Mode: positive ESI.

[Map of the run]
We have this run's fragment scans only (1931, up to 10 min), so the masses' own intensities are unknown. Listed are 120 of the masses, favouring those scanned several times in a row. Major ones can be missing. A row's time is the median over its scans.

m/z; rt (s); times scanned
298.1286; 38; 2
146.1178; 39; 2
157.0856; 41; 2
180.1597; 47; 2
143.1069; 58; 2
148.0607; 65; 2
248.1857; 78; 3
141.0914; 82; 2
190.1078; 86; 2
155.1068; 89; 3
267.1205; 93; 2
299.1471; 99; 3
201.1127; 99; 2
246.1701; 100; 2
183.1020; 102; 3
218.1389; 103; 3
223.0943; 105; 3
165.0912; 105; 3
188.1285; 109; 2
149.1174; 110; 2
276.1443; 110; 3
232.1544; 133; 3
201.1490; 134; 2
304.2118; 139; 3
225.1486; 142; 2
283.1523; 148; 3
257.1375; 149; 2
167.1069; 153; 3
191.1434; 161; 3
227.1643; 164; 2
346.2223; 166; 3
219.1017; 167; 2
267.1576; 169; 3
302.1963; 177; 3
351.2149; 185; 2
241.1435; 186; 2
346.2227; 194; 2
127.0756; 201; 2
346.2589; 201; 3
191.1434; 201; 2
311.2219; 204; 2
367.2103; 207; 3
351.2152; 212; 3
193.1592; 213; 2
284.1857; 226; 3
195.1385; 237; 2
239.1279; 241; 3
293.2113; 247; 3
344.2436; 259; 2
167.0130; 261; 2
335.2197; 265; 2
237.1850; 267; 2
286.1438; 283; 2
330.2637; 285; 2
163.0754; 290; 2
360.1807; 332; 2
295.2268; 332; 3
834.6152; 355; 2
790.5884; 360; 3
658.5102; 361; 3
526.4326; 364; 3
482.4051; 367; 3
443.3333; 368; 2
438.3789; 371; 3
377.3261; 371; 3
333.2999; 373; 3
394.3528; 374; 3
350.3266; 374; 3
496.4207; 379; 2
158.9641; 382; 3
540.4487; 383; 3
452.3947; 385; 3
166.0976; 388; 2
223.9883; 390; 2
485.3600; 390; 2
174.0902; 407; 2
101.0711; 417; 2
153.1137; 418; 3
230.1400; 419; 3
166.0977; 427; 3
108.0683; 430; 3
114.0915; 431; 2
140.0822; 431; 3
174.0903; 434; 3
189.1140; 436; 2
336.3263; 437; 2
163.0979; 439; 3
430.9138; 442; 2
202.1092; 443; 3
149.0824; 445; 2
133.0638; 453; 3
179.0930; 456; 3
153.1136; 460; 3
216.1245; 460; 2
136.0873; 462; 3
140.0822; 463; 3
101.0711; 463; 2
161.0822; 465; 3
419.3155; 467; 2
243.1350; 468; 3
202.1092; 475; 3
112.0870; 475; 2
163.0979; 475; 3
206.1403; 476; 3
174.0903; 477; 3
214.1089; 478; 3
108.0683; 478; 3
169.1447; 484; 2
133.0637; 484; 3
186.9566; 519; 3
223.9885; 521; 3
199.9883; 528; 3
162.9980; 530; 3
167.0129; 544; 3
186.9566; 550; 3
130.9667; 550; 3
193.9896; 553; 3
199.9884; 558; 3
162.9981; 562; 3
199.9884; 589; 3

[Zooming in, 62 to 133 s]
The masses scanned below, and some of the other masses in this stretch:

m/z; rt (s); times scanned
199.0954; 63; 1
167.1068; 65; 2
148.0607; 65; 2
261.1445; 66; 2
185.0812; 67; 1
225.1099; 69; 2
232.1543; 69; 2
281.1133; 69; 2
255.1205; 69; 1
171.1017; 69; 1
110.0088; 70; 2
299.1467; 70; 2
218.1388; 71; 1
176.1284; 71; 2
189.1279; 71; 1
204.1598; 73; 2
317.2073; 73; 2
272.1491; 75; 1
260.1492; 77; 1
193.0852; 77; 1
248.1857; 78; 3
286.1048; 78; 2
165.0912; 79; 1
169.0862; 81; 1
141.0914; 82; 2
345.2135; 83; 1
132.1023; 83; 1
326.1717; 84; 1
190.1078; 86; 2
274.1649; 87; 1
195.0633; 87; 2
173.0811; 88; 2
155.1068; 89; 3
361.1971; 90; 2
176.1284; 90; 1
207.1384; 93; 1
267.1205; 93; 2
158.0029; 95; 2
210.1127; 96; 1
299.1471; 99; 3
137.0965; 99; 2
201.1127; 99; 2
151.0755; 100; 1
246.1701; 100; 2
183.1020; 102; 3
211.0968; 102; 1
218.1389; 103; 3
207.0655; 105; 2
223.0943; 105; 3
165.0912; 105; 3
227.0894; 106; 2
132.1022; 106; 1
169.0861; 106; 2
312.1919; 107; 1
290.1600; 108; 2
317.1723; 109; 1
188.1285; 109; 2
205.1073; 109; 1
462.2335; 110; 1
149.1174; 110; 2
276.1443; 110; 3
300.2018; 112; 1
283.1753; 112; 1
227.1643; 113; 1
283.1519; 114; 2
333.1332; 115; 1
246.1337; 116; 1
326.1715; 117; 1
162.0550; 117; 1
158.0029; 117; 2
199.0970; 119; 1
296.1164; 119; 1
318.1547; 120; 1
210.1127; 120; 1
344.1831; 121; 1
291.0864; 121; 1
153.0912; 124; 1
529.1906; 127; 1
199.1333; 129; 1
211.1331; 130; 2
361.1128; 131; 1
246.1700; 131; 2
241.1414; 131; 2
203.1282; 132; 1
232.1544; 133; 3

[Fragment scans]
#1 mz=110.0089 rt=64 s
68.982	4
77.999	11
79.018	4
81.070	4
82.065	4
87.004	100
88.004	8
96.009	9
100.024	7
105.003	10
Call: Probably not a sample metabolite as such: magnesium adduct ion, MgC3H4NO2+.

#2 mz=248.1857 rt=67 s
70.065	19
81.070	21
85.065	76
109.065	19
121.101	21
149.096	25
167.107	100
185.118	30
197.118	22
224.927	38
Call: Likely formula C12H22O4 ([M+NH4]+, ion C12H26NO4+).
Peak assignments: 81.070 = C6H9+; 85.065 = C5H9O+; 109.065 = C7H9O+; 121.101 = C9H13+; 149.096 = C10H13O+; 167.107 = C10H15O2+; 185.118 = C10H17O3+

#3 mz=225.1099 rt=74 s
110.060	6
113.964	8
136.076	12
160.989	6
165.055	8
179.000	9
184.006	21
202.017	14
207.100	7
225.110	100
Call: Neutral losses: H2O to 207.100.

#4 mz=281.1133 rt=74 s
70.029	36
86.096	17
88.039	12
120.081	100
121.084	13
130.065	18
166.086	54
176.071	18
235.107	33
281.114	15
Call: Tentatively beta-aspartyl-phenylalanine, NC(CC(=O)NC(Cc1ccccc1)C(=O)O)C(=O)O (C13H16N2O5, [M+H]+).
Chance of each structure for C13H16N2O5 [M+H]+: beta-aspartyl-phenylalanine, NC(CC(=O)NC(Cc1ccccc1)C(=O)O)C(=O)O: 60%; Asp-Phe, NC(CC(=O)O)C(=O)NC(Cc1ccccc1)C(=O)O: 5%; none of these: 35%
Peak assignments: 70.029 = C3H4NO+; 86.096 = C5H12N+; 88.039 = C3H6NO2+; 120.081 = C8H10N+; 130.065 = C9H8N+; 166.086 = C9H12NO2+; 176.071 = C10H10NO2+; 235.107 = C12H15N2O3+ (loss of CH2O2); 281.114 = C13H17N2O5+ precursor

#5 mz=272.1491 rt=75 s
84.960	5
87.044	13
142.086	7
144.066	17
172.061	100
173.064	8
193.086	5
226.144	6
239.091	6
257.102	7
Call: The ion is C13H22NO5+. Likely class: Carboxylic acids and derivatives.
Peak assignments: 87.044 = C4H7O2+; 142.086 = C7H12NO2+; 144.066 = C6H10NO3+; 172.061 = C7H10NO4+; 193.086 = C11H13O3+; 226.144 = C12H20NO3+ (loss of CH2O2)

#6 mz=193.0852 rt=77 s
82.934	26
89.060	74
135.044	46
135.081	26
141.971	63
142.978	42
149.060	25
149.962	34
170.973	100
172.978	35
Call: By mass alone: 135.081 C9H11O+, 89.060 C4H9O2+.

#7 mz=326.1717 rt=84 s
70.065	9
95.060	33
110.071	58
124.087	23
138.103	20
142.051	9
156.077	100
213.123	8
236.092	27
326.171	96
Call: Best ion formula, uncertain: C15H24N3O5+.
Chance of each structure for C15H23N3O5 [M+H]+: O=C(O)CCCCCCCC(=O)NC(Cc1cnc[nH]1)C(=O)O (in silico): 13%; none of these: 87%
Peak assignments: 70.065 = C4H8N+; 95.060 = C5H7N2+; 110.071 = C5H8N3+; 124.087 = C6H10N3+; 138.103 = C7H12N3+; 142.051 = C6H8NO3+; 156.077 = C6H10N3O2+; 213.123 = C10H17N2O3+; 236.092 = C12H14NO4+ (loss of C3H10N2O); 326.171 = C15H24N3O5+ precursor

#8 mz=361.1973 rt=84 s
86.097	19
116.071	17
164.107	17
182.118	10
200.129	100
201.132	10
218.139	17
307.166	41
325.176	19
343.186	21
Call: Likely formula C16H28N2O7 ([M+H]+, ion C16H29N2O7+). Likely class: Carboxylic acids and derivatives.
Peak assignments: 86.097 = C5H12N+; 116.071 = C5H10NO2+; 164.107 = C10H14NO+; 182.118 = C10H16NO2+; 200.129 = C10H18NO3+; 218.139 = C10H20NO4+; 307.166 = C16H23N2O4+ (loss of 3 H2O); 325.176 = C16H25N2O5+ (loss of 2 H2O); 343.186 = C16H27N2O6+ (loss of H2O)

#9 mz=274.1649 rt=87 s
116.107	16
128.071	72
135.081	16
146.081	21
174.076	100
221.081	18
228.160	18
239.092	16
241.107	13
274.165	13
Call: The ion is C13H24NO5+. Likely class: Carboxylic acids and derivatives.
Peak assignments: 116.107 = C6H14NO+; 128.071 = C6H10NO2+; 135.081 = C9H11O+; 146.081 = C6H12NO3+; 174.076 = C7H12NO4+; 228.160 = C12H22NO3+ (loss of CH2O2); 274.165 = C13H24NO5+ precursor

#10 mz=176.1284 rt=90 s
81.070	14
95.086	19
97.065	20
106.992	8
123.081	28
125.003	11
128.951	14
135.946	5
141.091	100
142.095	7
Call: Likely formula C8H14O3 ([M+NH4]+, ion C8H18NO3+).
Chance of each structure for C8H14O3 [M+NH4]+: 5-ethyl-5-[(1R)-1-hydroxyethyl]oxolan-2-one, CCC1(C(C)O)CCC(=O)O1: 5%; 4-ethyl-5-oxohexanoic acid, CCC(CCC(=O)O)C(C)=O: 5%; 6-(1-hydroxyethyl)-5-methyloxan-2-one, CC(O)C1OC(=O)CCC1C: 4%; none of these: 86%
Peak assignments: 81.070 = C6H9+; 95.086 = C7H11+; 97.065 = C6H9O+; 123.081 = C8H11O+ (loss of 2 H2O + NH3); 141.091 = C8H13O2+ (loss of H2O + NH3)

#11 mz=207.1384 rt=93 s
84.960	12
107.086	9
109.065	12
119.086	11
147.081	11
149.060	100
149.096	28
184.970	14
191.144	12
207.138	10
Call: Likely formula C13H18O2 ([M+H]+, ion C13H19O2+).
Peak assignments: 107.086 = C8H11+; 109.065 = C7H9O+ (loss of C6H10O); 119.086 = C9H11+ (loss of C4H8O2); 147.081 = C10H11O+ (loss of C3H8O); 149.060 = C9H9O2+ (loss of C4H10); 149.096 = C10H13O+ (loss of C3H6O); 207.138 = C13H19O2+ precursor

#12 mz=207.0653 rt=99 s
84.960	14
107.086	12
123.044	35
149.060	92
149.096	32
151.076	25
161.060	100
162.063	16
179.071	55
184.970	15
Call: The ion is C11H11O4+.
Peak assignments: 107.086 = C8H11+ (loss of C3O4); 123.044 = C7H7O2+ (loss of C4H4O2); 149.060 = C9H9O2+ (loss of C2H2O2); 151.076 = C9H11O2+ (loss of C2O2); 161.060 = C10H9O2+ (loss of CH2O2); 179.071 = C10H11O3+ (loss of CO)

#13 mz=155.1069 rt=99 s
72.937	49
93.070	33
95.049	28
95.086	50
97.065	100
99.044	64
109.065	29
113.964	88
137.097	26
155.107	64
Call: Likely formula C9H14O2 ([M+H]+, ion C9H15O2+).
Peak assignments: 93.070 = C7H9+ (loss of C2H6O2); 95.049 = C6H7O+ (loss of C3H8O); 95.086 = C7H11+ (loss of C2H4O2); 97.065 = C6H9O+ (loss of C3H6O); 99.044 = C5H7O2+ (loss of C4H8); 109.065 = C7H9O+ (loss of C2H6O); 137.097 = C9H13O+ (loss of H2O); 155.107 = C9H15O2+ precursor

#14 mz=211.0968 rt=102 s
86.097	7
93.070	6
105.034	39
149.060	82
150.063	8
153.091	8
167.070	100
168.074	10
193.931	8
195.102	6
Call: Likely formula C11H14O4 ([M+H]+, ion C11H15O4+).
Chance of each structure for C11H14O4 [M+H]+: 2-(2-Hydroxyethoxy)ethyl benzoate, O=C(OCCOCCO)c1ccccc1: 15%; none of these: 85%
Peak assignments: 93.070 = C7H9+; 105.034 = C7H5O+; 149.060 = C9H9O2+ (loss of C2H6O2); 153.091 = C9H13O2+ (loss of C2H2O2); 167.070 = C9H11O3+ (loss of C2H4O)

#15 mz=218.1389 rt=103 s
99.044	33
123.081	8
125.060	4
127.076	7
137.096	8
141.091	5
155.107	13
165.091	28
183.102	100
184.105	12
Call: Likely formula C10H16O4 ([M+NH4]+, ion C10H20NO4+).
Chance of each structure for C10H16O4 [M+NH4]+: 6,9-dioxo-decanoic acid, CC(=O)CCC(=O)CCCCC(=O)O: 18%; none of these: 82%
Peak assignments: 99.044 = C5H7O2+; 123.081 = C8H11O+; 125.060 = C7H9O2+; 127.076 = C7H11O2+ (loss of C3H9NO2); 137.096 = C9H13O+; 141.091 = C8H13O2+ (loss of C2H7NO2); 155.107 = C9H15O2+ (loss of CH5NO2); 165.091 = C10H13O2+ (loss of 2 H2O + NH3); 183.102 = C10H15O3+ (loss of H2O + NH3)

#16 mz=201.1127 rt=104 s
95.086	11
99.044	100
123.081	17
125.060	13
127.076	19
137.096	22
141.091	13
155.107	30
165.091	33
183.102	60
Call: Elutes with scan 15, and together they fit one molecule, C10H16O4, as [M+NH4]+ there and [M+H]+ here. The ion is then C10H17O4+.
Peak assignments: 95.086 = C7H11+; 99.044 = C5H7O2+; 123.081 = C8H11O+ (loss of C2H6O3); 125.060 = C7H9O2+ (loss of C3H8O2); 127.076 = C7H11O2+ (loss of C3H6O2); 137.096 = C9H13O+ (loss of CH2O2 + H2O); 141.091 = C8H13O2+ (loss of C2H4O2); 155.107 = C9H15O2+ (loss of CH2O2); 165.091 = C10H13O2+ (loss of 2 H2O); 183.102 = C10H15O3+ (loss of H2O)

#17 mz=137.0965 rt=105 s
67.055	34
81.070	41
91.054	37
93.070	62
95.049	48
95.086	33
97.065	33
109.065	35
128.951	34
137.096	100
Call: The ion is C9H13O+. May be an in-source fragment.
Peak assignments: 67.055 = C5H7+ (loss of C4H6O); 81.070 = C6H9+ (loss of C3H4O); 91.054 = C7H7+ (loss of C2H6O); 93.070 = C7H9+ (loss of C2H4O); 95.049 = C6H7O+ (loss of C3H6); 95.086 = C7H11+ (loss of C2H2O); 97.065 = C6H9O+ (loss of C3H4); 109.065 = C7H9O+ (loss of C2H4); 137.096 = C9H13O+ precursor

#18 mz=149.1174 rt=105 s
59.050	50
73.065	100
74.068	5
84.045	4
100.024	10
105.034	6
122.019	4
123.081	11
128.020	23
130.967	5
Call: Likely formula C7H16O3 ([M+H]+, ion C7H17O3+). Likely class: Organooxygen compounds.
Peak assignments: 59.050 = C3H7O+ (loss of C4H10O2); 73.065 = C4H9O+ (loss of C3H8O2)

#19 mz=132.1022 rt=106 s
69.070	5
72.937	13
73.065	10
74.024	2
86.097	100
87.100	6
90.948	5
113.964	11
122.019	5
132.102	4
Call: Likely formula C6H13NO2 ([M+H]+, ion C6H14NO2+).
Chance of each structure for C6H13NO2 [M+H]+: Leucine, CC(C)CC(N)C(=O)O: 23%; Isoleucine, CCC(C)C(N)C(=O)O: 12%; Norleucine, CCCCC(N)C(=O)O: 5%; none of these: 60%
Peak assignments: 69.070 = C5H9+ (loss of CH5NO2); 73.065 = C4H9O+ (loss of C2H5NO); 86.097 = C5H12N+ (loss of CH2O2); 132.102 = C6H14NO2+ precursor

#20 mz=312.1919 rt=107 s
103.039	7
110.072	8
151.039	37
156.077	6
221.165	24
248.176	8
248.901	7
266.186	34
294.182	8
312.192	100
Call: Best ion formula, uncertain: C15H26N3O4+.
Chance of each structure for C15H25N3O4 [M+H]+: CCCCCC1OC(O)CC1n1cnc(CC(N)C(=O)O)c1: 13%; none of these: 87%
Peak assignments: 103.039 = C4H7O3+; 110.072 = C5H8N3+; 151.039 = C8H7O3+; 156.077 = C6H10N3O2+; 221.165 = C13H21N2O+ (loss of C2H5NO3); 248.176 = C14H22N3O+ (loss of CH2O2 + H2O); 266.186 = C14H24N3O2+ (loss of CH2O2); 294.182 = C15H24N3O3+ (loss of H2O); 312.192 = C15H26N3O4+ precursor

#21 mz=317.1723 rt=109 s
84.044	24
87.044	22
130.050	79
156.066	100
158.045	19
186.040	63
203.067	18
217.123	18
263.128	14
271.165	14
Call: Likely formula C14H24N2O6 ([M+H]+, ion C14H25N2O6+). Likely class: Carboxylic acids and derivatives.
Chance of each structure for C14H24N2O6 [M+H]+: CCCCCC(=O)CC(NC(CCC(N)=O)C(=O)O)C(=O)O (in silico): 11%; none of these: 89%
Peak assignments: 84.044 = C4H6NO+; 87.044 = C4H7O2+; 130.050 = C5H8NO3+; 156.066 = C7H10NO3+; 158.045 = C6H8NO4+; 186.040 = C7H8NO5+; 203.067 = C7H11N2O5+; 271.165 = C13H23N2O4+ (loss of CH2O2)

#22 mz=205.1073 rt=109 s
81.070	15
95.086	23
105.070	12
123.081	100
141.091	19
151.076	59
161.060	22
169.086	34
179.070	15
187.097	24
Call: Likely formula C9H16O5 ([M+H]+, ion C9H17O5+).
Peak assignments: 81.070 = C6H9+; 95.086 = C7H11+; 105.070 = C8H9+; 123.081 = C8H11O+; 141.091 = C8H13O2+ (loss of CH2O2 + H2O); 151.076 = C9H11O2+ (loss of 3 H2O); 169.086 = C9H13O3+ (loss of 2 H2O); 187.097 = C9H15O4+ (loss of H2O)

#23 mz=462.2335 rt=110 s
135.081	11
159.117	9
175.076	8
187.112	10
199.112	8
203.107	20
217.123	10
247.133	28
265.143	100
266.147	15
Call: Likely formula C21H32O10 ([M+NH4]+, ion C21H36NO10+). Likely class: Prenol lipids.
Chance of each structure for C21H32O10 [M+NH4]+: dihydrophaseic acid 4-O-glucoside, CC(C=CC1(O)C2(C)COC1(C)CC(OC1OC(CO)C(O)C(O)C1O)C2)=CC(=O)O: 27%; CC1C2(OC3OC(CO)C(O)C(O)C3O)CC34CC(=O)OC3(CC(O)C4C)C1(C)CO2: 5%; none of these: 68%
Peak assignments: 135.081 = C9H11O+; 159.117 = C12H15+; 175.076 = C11H11O2+; 187.112 = C13H15O+; 199.112 = C14H15O+; 203.107 = C13H15O2+; 217.123 = C14H17O2+; 247.133 = C15H19O3+; 265.143 = C15H21O4+

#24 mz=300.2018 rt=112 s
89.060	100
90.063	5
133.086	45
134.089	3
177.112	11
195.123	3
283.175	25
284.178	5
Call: Hexaethylene glycol, OCCOCCOCCOCCOCCOCCO; C12H26O7, [M+NH4]+. No standard was run. Likely class: Organooxygen compounds.
Chance of each structure for C12H26O7 [M+NH4]+: Hexaethylene glycol, OCCOCCOCCOCCOCCOCCO: 94%; none of these: 6%
Peak assignments: 89.060 = C4H9O2+; 133.086 = C6H13O3+; 283.175 = C12H27O7+ (loss of NH3)

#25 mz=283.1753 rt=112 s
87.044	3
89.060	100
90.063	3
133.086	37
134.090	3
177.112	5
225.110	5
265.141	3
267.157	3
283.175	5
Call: Appears at about the same time as scan 24, and together they fit one molecule, C12H26O7, as [M+NH4]+ there and [M+H]+ here. [M+H]+ of Hexaethylene glycol (C12H26O7); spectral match. OCCOCCOCCOCCOCCOCCO.
Peak assignments: 87.044 = C4H7O2+; 89.060 = C4H9O2+; 133.086 = C6H13O3+; 177.112 = C8H17O4+; 283.175 = C12H27O7+ precursor

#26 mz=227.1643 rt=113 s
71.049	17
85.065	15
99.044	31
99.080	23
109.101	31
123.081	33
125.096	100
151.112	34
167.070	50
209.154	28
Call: Likely formula C13H22O3 ([M+H]+, ion C13H23O3+).
Peak assignments: 71.049 = C4H7O+; 85.065 = C5H9O+; 99.044 = C5H7O2+; 99.080 = C6H11O+; 109.101 = C8H13+; 123.081 = C8H11O+; 125.096 = C8H13O+; 151.112 = C10H15O+ (loss of C3H8O2); 209.154 = C13H21O2+ (loss of H2O)

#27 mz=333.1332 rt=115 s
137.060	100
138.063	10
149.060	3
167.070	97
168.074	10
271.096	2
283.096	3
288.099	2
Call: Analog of Epiafzelechin Trimethyl Ether (COc1ccc(C2Oc3cc(OC)cc(OC)c3CC2O)cc1); mass difference +15.9949, +O. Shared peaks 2, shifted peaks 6. That gives C18H20O6 ([M+H]+). The formula is firmer than the structure.
Peak assignments: 137.060 = C8H9O2+; 167.070 = C9H11O3+

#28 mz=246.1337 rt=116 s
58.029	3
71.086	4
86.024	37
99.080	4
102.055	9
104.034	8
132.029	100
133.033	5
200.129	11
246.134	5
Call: Likely formula C11H19NO5 ([M+H]+, ion C11H20NO5+). Likely class: Carboxylic acids and derivatives.
Chance of each structure for C11H19NO5 [M+H]+: CCCCCC(=O)CC(NCC(=O)O)C(=O)O (in silico): 20%; none of these: 80%
Peak assignments: 71.086 = C5H11+; 86.024 = C3H4NO2+; 99.080 = C6H11O+; 102.055 = C4H8NO2+; 104.034 = C3H6NO3+; 132.029 = C4H6NO4+; 200.129 = C10H18NO3+ (loss of CH2O2); 246.134 = C11H20NO5+ precursor

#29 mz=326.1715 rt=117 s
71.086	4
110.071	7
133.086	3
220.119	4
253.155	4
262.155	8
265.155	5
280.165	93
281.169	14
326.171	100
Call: Likely formula C15H23N3O5 ([M+H]+, ion C15H24N3O5+). Likely class: Carboxylic acids and derivatives.
Chance of each structure for C15H23N3O5 [M+H]+: O=C(O)CCCCCCCC(=O)NC(Cc1cnc[nH]1)C(=O)O (in silico): 20%; none of these: 80%
Peak assignments: 110.071 = C5H8N3+; 253.155 = C13H21N2O3+ (loss of C2H3NO2); 262.155 = C14H20N3O2+ (loss of CH2O2 + H2O); 265.155 = C14H21N2O3+ (loss of CH3NO2); 280.165 = C14H22N3O3+ (loss of CH2O2); 326.171 = C15H24N3O5+ precursor

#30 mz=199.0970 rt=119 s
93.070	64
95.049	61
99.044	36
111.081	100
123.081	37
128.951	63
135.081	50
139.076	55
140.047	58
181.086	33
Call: The ion is C10H15O4+.
Chance of each structure for C10H14O4 [M+H]+: 1-(2-methyl-5-oxooxolan-2-yl)pentane-1,4-dione, CC(=O)CCC(=O)C1(C)CCC(=O)O1: 14%; none of these: 86%
Peak assignments: 93.070 = C7H9+; 95.049 = C6H7O+; 99.044 = C5H7O2+; 111.081 = C7H11O+ (loss of C3H4O3); 123.081 = C8H11O+ (loss of C2H4O3); 135.081 = C9H11O+ (loss of CH2O2 + H2O); 139.076 = C8H11O2+ (loss of C2H4O2); 140.047 = C7H8O3+•; 181.086 = C10H13O3+ (loss of H2O)

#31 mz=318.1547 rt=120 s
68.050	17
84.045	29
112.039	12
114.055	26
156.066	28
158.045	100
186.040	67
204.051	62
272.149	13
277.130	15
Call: Likely formula C14H23NO7 ([M+H]+, ion C14H24NO7+).
Peak assignments: 68.050 = C4H6N+; 84.045 = C4H6NO+; 112.039 = C5H6NO2+; 114.055 = C5H8NO2+; 156.066 = C7H10NO3+; 158.045 = C6H8NO4+; 186.040 = C7H8NO5+; 204.051 = C7H10NO6+; 272.149 = C13H22NO5+ (loss of CH2O2)

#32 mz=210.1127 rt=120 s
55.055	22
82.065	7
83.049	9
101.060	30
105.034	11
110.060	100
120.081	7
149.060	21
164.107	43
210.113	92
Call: The ion is C11H16NO3+.
Peak assignments: 55.055 = C4H7+; 82.065 = C5H8N+; 83.049 = C5H7O+; 101.060 = C5H9O2+; 105.034 = C7H5O+; 110.060 = C6H8NO+; 120.081 = C8H10N+ (loss of C3H6O3); 149.060 = C9H9O2+ (loss of C2H7NO); 164.107 = C10H14NO+ (loss of CH2O2); 210.113 = C11H16NO3+ precursor

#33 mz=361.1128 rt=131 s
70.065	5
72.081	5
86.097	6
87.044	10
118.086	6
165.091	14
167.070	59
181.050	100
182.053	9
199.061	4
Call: Likely formula C15H20O10 ([M+H]+, ion C15H21O10+).
Chance of each structure for C15H20O10 [M+H]+: COc1cc(C(=O)OCC2OC(O)C(O)C(O)C2O)cc(OC)c1O: 23%; syringoylglucose, COc1cc(C(=O)C(=O)C(O)C(O)C(O)C(O)CO)cc(OC)c1O: 4%; COc1cc(C(=O)C2(O)OC(CO)C(O)C(O)C2O)cc(OC)c1O: 3%; none of these: 70%
Peak assignments: 87.044 = C4H7O2+; 165.091 = C10H13O2+; 167.070 = C9H11O3+; 181.050 = C9H9O4+; 199.061 = C9H11O5+

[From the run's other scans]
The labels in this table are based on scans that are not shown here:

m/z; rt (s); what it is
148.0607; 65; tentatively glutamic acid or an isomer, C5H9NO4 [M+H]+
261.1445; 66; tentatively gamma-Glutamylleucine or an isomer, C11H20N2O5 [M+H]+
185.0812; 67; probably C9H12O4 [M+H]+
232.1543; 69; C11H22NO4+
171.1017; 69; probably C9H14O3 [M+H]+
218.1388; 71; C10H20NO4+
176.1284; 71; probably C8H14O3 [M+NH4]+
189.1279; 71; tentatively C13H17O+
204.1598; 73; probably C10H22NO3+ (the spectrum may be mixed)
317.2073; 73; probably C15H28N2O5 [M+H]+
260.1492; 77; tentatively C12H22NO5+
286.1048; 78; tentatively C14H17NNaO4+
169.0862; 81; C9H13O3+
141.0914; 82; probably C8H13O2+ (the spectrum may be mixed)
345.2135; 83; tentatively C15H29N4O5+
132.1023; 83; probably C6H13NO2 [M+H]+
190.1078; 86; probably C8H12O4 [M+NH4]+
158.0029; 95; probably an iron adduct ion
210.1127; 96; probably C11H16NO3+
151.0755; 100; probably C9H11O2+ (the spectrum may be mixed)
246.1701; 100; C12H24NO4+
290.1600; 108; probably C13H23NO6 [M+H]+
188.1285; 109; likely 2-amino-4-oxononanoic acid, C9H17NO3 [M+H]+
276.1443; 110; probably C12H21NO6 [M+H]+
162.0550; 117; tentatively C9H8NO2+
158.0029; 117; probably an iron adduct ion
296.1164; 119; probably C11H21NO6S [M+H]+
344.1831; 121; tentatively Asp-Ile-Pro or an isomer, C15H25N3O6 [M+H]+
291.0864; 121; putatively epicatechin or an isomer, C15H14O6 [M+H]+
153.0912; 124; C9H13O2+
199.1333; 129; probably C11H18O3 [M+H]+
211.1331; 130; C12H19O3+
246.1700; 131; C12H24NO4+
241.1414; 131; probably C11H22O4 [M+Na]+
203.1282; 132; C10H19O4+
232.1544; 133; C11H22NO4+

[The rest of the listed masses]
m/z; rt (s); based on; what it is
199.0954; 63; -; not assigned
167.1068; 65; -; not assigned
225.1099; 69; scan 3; not assigned
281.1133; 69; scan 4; tentatively beta-aspartyl-phenylalanine, C13H16N2O5 [M+H]+
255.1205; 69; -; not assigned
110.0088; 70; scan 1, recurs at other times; probably a magnesium adduct ion (perhaps background, or a peak's tail)
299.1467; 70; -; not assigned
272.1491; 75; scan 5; C13H22NO5+
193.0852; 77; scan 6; not assigned
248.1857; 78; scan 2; probably C12H22O4 [M+NH4]+
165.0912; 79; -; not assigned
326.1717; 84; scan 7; tentatively C15H24N3O5+
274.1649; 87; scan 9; C13H24NO5+
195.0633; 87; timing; probably [M+Na]+ of the molecule that gives 190.1078 (C8H12O4)
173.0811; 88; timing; probably [M+H]+ of the molecule that gives 190.1078 (C8H12O4)
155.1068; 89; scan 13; probably C9H14O2 [M+H]+
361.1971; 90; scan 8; probably C16H28N2O7 [M+H]+
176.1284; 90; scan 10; probably C8H14O3 [M+NH4]+
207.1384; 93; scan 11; probably C13H18O2 [M+H]+
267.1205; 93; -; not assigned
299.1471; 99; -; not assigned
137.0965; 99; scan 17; C9H13O+
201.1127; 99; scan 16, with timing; probably [M+H]+ of the molecule that gives 218.1389 (C10H16O4)
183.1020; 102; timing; probably [M+H-H2O]+ of the molecule that gives 218.1389 (C10H16O4)
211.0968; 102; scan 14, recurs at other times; probably C11H14O4 [M+H]+ (perhaps background, or a peak's tail)
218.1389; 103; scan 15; probably C10H16O4 [M+NH4]+
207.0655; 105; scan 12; C11H11O4+
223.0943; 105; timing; probably [M+Na]+ of the molecule that gives 218.1389 (C10H16O4)
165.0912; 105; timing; probably [M+H-2H2O]+ of the molecule that gives 218.1389 (C10H16O4)
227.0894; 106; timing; probably [M+Na]+ of the molecule that gives 205.1073 (C9H16O5)
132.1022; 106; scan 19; probably C6H13NO2 [M+H]+
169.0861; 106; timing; probably [M+H-2H2O]+ of the molecule that gives 205.1073 (C9H16O5)
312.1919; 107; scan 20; tentatively C15H26N3O4+
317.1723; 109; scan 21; probably C14H24N2O6 [M+H]+
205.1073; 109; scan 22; probably C9H16O5 [M+H]+
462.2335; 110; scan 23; probably C21H32O10 [M+NH4]+
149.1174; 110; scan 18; probably C7H16O3 [M+H]+
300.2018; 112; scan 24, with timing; probably [M+NH4]+ of the molecule that gives 283.1753 (putatively Hexaethylene glycol), usually a lab contaminant
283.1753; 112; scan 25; putatively Hexaethylene glycol, C12H26O7 [M+H]+, usually a lab contaminant
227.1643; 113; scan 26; probably C13H22O3 [M+H]+
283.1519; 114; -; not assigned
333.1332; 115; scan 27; probably C18H20O6 [M+H]+
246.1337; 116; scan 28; probably C11H19NO5 [M+H]+
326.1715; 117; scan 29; probably C15H23N3O5 [M+H]+
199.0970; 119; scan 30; C10H15O4+
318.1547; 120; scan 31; probably C14H23NO7 [M+H]+
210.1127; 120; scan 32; C11H16NO3+
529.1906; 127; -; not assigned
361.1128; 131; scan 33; probably C15H20O10 [M+H]+

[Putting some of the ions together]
- At 86 s, 3 masses probably come from one molecule, C8H12O4: 190.1078 [M+NH4]+, 173.0811 [M+H]+ and 195.0633 [M+Na]+.
- At 103 s, 5 masses probably come from one molecule, C10H16O4: 218.1389 [M+NH4]+, 201.1127 [M+H]+, 223.0943 [M+Na]+, 183.1020 [M+H-H2O]+ and 165.0912 [M+H-2H2O]+.
- At 109 s, 3 masses probably come from one molecule, C9H16O5: 205.1073 [M+H]+, 227.0894 [M+Na]+ and 169.0861 [M+H-2H2O]+.
- At 112 s, 2 masses probably come from one molecule, putatively Hexaethylene glycol (C12H26O7), usually a lab contaminant: 283.1753 [M+H]+ and 300.2018 [M+NH4]+.